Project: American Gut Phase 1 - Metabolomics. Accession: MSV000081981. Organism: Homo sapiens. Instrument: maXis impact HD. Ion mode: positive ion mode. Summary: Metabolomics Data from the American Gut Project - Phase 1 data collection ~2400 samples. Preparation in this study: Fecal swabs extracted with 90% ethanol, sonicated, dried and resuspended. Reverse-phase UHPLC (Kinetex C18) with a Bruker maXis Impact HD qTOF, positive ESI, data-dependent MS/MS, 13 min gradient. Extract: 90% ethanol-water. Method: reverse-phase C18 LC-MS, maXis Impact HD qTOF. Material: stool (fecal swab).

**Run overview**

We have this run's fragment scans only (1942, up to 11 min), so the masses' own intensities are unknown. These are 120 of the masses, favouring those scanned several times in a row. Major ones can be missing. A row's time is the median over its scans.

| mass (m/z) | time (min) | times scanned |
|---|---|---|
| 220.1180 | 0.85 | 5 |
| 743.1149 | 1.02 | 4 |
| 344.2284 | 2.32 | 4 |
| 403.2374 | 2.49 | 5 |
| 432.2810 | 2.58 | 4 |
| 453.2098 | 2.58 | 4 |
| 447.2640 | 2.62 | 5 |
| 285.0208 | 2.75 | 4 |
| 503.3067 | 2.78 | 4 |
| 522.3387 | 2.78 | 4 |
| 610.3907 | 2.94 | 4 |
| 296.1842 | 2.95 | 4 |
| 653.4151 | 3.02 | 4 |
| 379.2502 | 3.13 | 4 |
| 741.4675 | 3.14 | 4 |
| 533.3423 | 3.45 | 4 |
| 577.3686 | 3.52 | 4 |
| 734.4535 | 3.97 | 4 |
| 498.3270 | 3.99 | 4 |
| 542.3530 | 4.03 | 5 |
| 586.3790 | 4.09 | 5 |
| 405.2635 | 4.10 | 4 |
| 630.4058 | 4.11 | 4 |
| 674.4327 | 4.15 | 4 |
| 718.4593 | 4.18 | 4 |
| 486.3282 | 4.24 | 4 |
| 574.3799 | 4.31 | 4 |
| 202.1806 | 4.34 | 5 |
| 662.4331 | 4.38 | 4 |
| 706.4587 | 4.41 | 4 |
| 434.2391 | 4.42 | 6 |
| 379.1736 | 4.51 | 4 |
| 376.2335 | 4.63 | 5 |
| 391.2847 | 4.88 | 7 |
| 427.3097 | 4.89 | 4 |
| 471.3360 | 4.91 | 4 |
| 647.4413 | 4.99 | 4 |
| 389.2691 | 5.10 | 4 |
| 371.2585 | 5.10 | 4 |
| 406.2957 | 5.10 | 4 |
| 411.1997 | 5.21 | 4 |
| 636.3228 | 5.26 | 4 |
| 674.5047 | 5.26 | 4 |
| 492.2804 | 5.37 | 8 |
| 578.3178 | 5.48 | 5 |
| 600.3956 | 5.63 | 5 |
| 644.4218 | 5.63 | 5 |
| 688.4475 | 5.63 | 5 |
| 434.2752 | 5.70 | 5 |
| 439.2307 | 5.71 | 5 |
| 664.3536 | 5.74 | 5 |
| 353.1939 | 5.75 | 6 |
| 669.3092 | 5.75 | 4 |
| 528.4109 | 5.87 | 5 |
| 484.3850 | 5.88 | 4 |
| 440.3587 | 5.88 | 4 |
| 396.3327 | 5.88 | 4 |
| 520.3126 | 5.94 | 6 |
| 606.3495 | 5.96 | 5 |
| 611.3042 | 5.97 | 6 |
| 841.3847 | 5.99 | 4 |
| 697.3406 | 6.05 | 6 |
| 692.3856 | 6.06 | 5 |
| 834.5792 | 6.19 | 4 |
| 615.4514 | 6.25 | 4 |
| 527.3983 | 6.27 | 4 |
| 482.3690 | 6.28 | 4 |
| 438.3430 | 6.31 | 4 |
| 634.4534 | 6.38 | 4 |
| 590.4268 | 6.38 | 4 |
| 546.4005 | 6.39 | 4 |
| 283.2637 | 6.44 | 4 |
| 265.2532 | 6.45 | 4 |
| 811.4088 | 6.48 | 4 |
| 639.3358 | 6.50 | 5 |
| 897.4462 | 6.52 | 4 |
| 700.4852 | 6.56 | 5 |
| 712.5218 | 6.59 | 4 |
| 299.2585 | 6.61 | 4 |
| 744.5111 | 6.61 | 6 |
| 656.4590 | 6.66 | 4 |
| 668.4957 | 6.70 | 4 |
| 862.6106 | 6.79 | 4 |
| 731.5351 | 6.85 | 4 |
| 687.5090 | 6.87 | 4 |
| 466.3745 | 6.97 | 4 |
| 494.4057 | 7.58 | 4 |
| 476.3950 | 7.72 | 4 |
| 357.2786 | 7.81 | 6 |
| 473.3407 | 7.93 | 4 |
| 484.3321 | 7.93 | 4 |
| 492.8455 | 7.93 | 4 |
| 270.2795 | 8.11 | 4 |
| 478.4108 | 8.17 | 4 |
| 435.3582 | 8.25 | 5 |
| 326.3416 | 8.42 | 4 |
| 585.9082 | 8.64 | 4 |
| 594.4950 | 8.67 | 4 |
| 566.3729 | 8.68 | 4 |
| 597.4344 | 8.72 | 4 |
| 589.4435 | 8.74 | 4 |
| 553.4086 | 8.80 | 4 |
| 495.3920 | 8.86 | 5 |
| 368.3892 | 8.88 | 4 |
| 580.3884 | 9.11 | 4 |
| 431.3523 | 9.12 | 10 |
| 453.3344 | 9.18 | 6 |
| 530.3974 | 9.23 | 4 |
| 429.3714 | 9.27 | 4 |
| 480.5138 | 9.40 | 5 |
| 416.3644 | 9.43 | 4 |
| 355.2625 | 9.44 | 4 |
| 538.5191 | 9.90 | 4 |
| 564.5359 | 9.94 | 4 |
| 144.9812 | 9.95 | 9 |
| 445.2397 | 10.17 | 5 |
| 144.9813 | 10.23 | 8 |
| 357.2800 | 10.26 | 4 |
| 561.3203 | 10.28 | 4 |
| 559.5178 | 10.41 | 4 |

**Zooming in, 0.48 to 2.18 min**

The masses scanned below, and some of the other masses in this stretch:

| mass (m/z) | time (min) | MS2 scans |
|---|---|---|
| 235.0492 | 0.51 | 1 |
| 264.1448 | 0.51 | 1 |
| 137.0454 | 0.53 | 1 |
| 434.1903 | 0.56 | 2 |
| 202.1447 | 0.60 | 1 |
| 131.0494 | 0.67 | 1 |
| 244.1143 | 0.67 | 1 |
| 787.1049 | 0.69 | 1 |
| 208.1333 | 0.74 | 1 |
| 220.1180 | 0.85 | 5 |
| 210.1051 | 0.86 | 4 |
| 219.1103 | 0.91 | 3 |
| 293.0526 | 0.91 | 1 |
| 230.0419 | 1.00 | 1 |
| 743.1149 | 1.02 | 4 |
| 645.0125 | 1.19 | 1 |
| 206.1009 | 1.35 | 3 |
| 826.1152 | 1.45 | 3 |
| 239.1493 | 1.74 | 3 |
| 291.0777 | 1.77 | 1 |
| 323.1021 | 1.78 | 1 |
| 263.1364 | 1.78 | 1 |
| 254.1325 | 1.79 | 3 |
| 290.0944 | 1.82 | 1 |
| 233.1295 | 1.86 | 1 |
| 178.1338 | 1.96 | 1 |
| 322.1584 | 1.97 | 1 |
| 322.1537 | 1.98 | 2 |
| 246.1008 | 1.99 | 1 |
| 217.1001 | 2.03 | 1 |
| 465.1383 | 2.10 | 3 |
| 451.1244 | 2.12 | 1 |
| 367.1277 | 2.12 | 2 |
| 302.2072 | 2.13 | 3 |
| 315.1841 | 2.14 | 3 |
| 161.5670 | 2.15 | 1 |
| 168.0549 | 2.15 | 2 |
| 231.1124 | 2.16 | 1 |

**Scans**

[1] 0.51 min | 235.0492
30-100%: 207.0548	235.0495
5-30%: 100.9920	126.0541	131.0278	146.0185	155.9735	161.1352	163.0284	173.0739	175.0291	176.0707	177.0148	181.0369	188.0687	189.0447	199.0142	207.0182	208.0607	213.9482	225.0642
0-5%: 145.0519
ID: Reads as metal adduct ion.

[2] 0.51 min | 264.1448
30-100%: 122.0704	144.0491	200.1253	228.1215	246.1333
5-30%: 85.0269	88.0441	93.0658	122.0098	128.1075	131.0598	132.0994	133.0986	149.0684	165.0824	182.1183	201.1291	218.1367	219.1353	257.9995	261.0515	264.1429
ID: Ion formula probably C11H22NO6+. This scan alone may not settle the call.

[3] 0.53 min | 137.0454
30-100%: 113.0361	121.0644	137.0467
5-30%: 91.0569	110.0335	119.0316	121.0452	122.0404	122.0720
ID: Ion formula probably C5H5N4O+. This scan alone may not settle the call. Some main peaks are unassigned, so the spectrum may be mixed.

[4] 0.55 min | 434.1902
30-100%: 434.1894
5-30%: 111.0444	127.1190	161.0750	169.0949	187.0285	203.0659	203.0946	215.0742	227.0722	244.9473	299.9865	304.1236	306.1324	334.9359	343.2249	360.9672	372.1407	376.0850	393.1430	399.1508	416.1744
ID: Mass differences fit H2O + NH3 to 399.1508. Small ions: 111.0444 C6H7O2+.

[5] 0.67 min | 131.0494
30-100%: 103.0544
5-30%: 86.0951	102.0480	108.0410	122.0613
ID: Mass differences fit CO to 103.0544. Small ions: 103.0544 C8H7+.

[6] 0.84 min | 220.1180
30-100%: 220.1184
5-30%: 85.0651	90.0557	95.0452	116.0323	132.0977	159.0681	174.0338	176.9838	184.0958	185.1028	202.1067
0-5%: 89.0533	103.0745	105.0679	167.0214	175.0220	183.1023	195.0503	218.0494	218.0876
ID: [M+H]+ of C9H17NO5; a weak lead is pantothenic acid, CC(C)(CO)C(O)C(=O)NCCC(=O)O or something close to it.

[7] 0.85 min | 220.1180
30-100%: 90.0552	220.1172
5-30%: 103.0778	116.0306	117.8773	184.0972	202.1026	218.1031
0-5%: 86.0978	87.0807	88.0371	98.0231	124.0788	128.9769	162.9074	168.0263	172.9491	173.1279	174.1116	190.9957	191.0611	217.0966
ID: Likely pantothenic acid, CC(C)(CO)C(O)C(=O)NCCC(=O)O (C9H17NO5, [M+H]+). This scan alone may not settle the call.
Peak assignments:
- 220.1172 = C9H18NO5+ (precursor)
- 184.0972 = C9H14NO3+ (2 H2O lost)
- 174.1116 = C8H16NO3+ (CH2O2 lost)
- 98.0231 = C4H4NO2+
- 90.0552 = C3H8NO2+
- 87.0807 = C5H11O+
Chance of each structure for C9H17NO5 [M+H]+:
- pantothenic acid, CC(C)(CO)C(O)C(=O)NCCC(=O)O, p=0.87
- not listed, p=0.13

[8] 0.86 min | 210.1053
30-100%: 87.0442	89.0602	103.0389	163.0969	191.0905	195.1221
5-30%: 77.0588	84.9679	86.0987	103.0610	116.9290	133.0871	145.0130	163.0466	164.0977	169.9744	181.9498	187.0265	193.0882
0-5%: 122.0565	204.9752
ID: No annotation.

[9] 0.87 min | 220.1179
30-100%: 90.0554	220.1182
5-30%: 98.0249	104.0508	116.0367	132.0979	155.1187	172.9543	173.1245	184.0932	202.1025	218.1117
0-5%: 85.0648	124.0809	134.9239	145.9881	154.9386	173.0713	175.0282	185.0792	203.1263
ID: [M+H]+ of C9H17NO5; a weak lead is pantothenic acid, CC(C)(CO)C(O)C(=O)NCCC(=O)O or something close to it.

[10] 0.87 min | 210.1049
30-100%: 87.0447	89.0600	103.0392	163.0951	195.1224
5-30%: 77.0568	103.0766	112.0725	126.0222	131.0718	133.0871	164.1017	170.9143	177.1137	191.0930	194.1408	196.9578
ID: Not annotated.

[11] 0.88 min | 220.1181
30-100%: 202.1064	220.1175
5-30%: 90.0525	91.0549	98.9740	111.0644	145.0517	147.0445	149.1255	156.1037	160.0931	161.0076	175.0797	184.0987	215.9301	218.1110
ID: Likely formula C9H17NO5 ([M+H]+, ion C9H18NO5+).

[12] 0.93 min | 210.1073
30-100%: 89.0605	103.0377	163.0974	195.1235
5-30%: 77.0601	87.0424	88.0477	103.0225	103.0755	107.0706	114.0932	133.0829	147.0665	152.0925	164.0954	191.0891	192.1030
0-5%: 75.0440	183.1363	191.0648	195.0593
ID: Small ions: 107.0706 C4H11O3+, 77.0601 C3H9O2+.

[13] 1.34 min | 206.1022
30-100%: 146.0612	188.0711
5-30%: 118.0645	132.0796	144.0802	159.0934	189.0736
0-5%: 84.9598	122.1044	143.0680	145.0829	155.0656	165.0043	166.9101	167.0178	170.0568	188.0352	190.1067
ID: Small ions: 132.0796 C9H10N+.

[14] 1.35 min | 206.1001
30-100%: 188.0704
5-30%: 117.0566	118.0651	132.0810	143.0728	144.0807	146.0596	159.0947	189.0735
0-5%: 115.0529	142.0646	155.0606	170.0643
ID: Small ions: 144.0807 C10H10N+, 132.0810 C9H10N+, 118.0651 C8H8N+.

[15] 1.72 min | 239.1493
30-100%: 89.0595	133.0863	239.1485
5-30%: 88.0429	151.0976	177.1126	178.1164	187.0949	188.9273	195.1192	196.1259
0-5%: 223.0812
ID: Likely pentaethylene glycol, OCCOCCOCCOCCOCCO (C10H22O6, [M+H]+). This scan alone may not settle the call.
Peak assignments:
- 239.1485 = C10H23O6+ (precursor)
- 89.0595 = C4H9O2+ (piece *CCOCCO)
Chance of each structure for C10H22O6 [M+H]+:
- pentaethylene glycol, OCCOCCOCCOCCOCCO, p=0.86
- not listed, p=0.14

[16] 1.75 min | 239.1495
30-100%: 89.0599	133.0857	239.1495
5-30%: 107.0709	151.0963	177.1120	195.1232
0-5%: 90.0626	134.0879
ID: Likely pentaethylene glycol, OCCOCCOCCOCCOCCO (C10H22O6, [M+H]+). Likely class: Organooxygen compounds.
Peak assignments:
- 239.1495 = C10H23O6+ (precursor)
- 195.1232 = C8H19O5+ (C2H4O lost)
- 151.0963 = C6H15O4+ (piece *OCCOCCOCCO)
- 107.0709 = C4H11O3+ (piece *OCCOCCO)
- 89.0599 = C4H9O2+ (piece *CCOCCO)
Chance of each structure for C10H22O6 [M+H]+:
- pentaethylene glycol, OCCOCCOCCOCCOCCO, p=0.75
- not listed, p=0.25

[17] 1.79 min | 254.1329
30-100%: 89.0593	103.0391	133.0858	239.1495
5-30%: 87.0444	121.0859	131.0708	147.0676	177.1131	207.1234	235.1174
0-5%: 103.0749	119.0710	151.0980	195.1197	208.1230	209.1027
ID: Small ions: 121.0859 C5H13O3+, 103.0391 C4H7O3+, 89.0593 C4H9O2+. Often a marker: 89.0593 (polyethylene glycol unit); isomers are possible.

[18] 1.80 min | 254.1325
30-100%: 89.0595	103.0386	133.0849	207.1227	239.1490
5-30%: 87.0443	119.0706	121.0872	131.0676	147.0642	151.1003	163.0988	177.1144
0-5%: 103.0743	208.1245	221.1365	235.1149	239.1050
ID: Small ions: 103.0386 C4H7O3+, 89.0595 C4H9O2+. Often a marker: 89.0595 (polyethylene glycol unit); isomers are possible.

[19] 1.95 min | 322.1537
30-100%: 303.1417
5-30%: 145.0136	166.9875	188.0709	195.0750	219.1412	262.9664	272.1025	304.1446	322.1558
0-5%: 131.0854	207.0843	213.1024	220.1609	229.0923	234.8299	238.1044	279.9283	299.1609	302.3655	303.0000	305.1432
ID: Ion formula probably C19H20N3O2+. This scan alone may not settle the call.

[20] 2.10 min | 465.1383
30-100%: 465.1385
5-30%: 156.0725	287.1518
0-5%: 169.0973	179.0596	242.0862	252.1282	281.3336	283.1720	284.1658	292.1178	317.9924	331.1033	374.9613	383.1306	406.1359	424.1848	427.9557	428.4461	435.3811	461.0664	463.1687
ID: Ion formula probably C20H26NaO11+. This scan alone may not settle the call.

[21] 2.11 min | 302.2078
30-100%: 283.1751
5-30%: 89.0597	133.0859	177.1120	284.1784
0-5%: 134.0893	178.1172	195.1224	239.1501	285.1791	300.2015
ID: Reads as magnesium adduct ion (MgC16H31O2Na+).

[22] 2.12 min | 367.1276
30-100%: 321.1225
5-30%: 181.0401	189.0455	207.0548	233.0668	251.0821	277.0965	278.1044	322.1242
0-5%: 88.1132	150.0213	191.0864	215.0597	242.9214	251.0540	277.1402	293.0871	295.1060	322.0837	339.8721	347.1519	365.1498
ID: Ion formula probably C20H19N2O5+. This scan alone may not settle the call.
Peak assignments:
- 321.1225 = C19H17N2O3+ (CH2O2 lost)
- 277.0965 = C17H13N2O2+ (C3H6O3 lost)
- 251.0821 = C15H11N2O2+
- 233.0668 = C12H11NO4+•
- 207.0548 = C13H7N2O+

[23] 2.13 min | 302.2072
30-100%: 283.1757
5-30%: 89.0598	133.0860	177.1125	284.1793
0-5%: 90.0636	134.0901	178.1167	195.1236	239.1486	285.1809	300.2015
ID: Reads as magnesium adduct ion (MgC16H31O2Na+).

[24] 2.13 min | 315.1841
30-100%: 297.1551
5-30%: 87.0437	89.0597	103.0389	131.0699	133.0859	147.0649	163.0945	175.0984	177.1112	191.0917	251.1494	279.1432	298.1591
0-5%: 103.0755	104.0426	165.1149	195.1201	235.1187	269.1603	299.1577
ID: Reads as magnesium adduct ion (MgC15H31O3S+).

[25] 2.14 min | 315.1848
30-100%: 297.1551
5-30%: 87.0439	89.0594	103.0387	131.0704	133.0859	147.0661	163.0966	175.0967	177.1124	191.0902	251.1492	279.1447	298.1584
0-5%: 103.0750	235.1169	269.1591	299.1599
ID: Reads as magnesium adduct ion (MgC15H31O3S+).

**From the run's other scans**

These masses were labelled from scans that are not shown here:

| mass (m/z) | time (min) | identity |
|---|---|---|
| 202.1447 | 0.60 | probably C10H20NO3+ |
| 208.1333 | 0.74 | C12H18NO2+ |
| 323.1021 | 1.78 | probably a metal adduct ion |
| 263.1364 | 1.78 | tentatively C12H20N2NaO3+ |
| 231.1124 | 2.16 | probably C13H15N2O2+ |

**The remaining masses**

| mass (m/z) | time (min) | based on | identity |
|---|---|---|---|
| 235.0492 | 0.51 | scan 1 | probably a metal adduct ion |
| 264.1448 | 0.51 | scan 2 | tentatively C11H22NO6+ |
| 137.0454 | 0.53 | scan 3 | tentatively C5H5N4O+ (the spectrum may be mixed) |
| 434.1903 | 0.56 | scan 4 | not assigned |
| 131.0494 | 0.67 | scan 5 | not assigned |
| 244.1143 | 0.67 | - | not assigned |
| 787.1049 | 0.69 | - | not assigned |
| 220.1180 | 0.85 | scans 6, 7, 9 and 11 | likely pantothenic acid, C9H17NO5 [M+H]+ |
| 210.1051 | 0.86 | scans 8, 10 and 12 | not assigned |
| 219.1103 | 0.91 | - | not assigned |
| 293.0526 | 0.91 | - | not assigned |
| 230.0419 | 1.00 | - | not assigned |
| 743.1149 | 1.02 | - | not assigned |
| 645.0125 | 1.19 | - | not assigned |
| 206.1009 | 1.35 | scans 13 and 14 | not assigned |
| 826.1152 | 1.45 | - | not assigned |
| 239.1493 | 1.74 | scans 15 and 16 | likely pentaethylene glycol, C10H22O6 [M+H]+, usually a lab contaminant |
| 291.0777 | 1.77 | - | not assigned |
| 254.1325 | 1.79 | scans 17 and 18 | not assigned |
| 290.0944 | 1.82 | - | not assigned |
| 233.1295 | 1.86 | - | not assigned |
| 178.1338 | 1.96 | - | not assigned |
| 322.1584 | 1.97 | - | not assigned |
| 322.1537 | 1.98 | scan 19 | tentatively C19H20N3O2+ |
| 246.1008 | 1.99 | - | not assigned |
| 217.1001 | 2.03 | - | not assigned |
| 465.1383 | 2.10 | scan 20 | tentatively C20H26NaO11+ |
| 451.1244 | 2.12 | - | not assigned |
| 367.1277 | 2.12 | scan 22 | tentatively C20H19N2O5+ |
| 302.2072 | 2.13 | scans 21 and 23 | probably a magnesium adduct ion |
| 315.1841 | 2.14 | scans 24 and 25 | probably a magnesium adduct ion |
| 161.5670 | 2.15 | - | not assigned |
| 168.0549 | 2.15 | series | likely an ethoxylated polymer, one of a series with steps of C2H4O |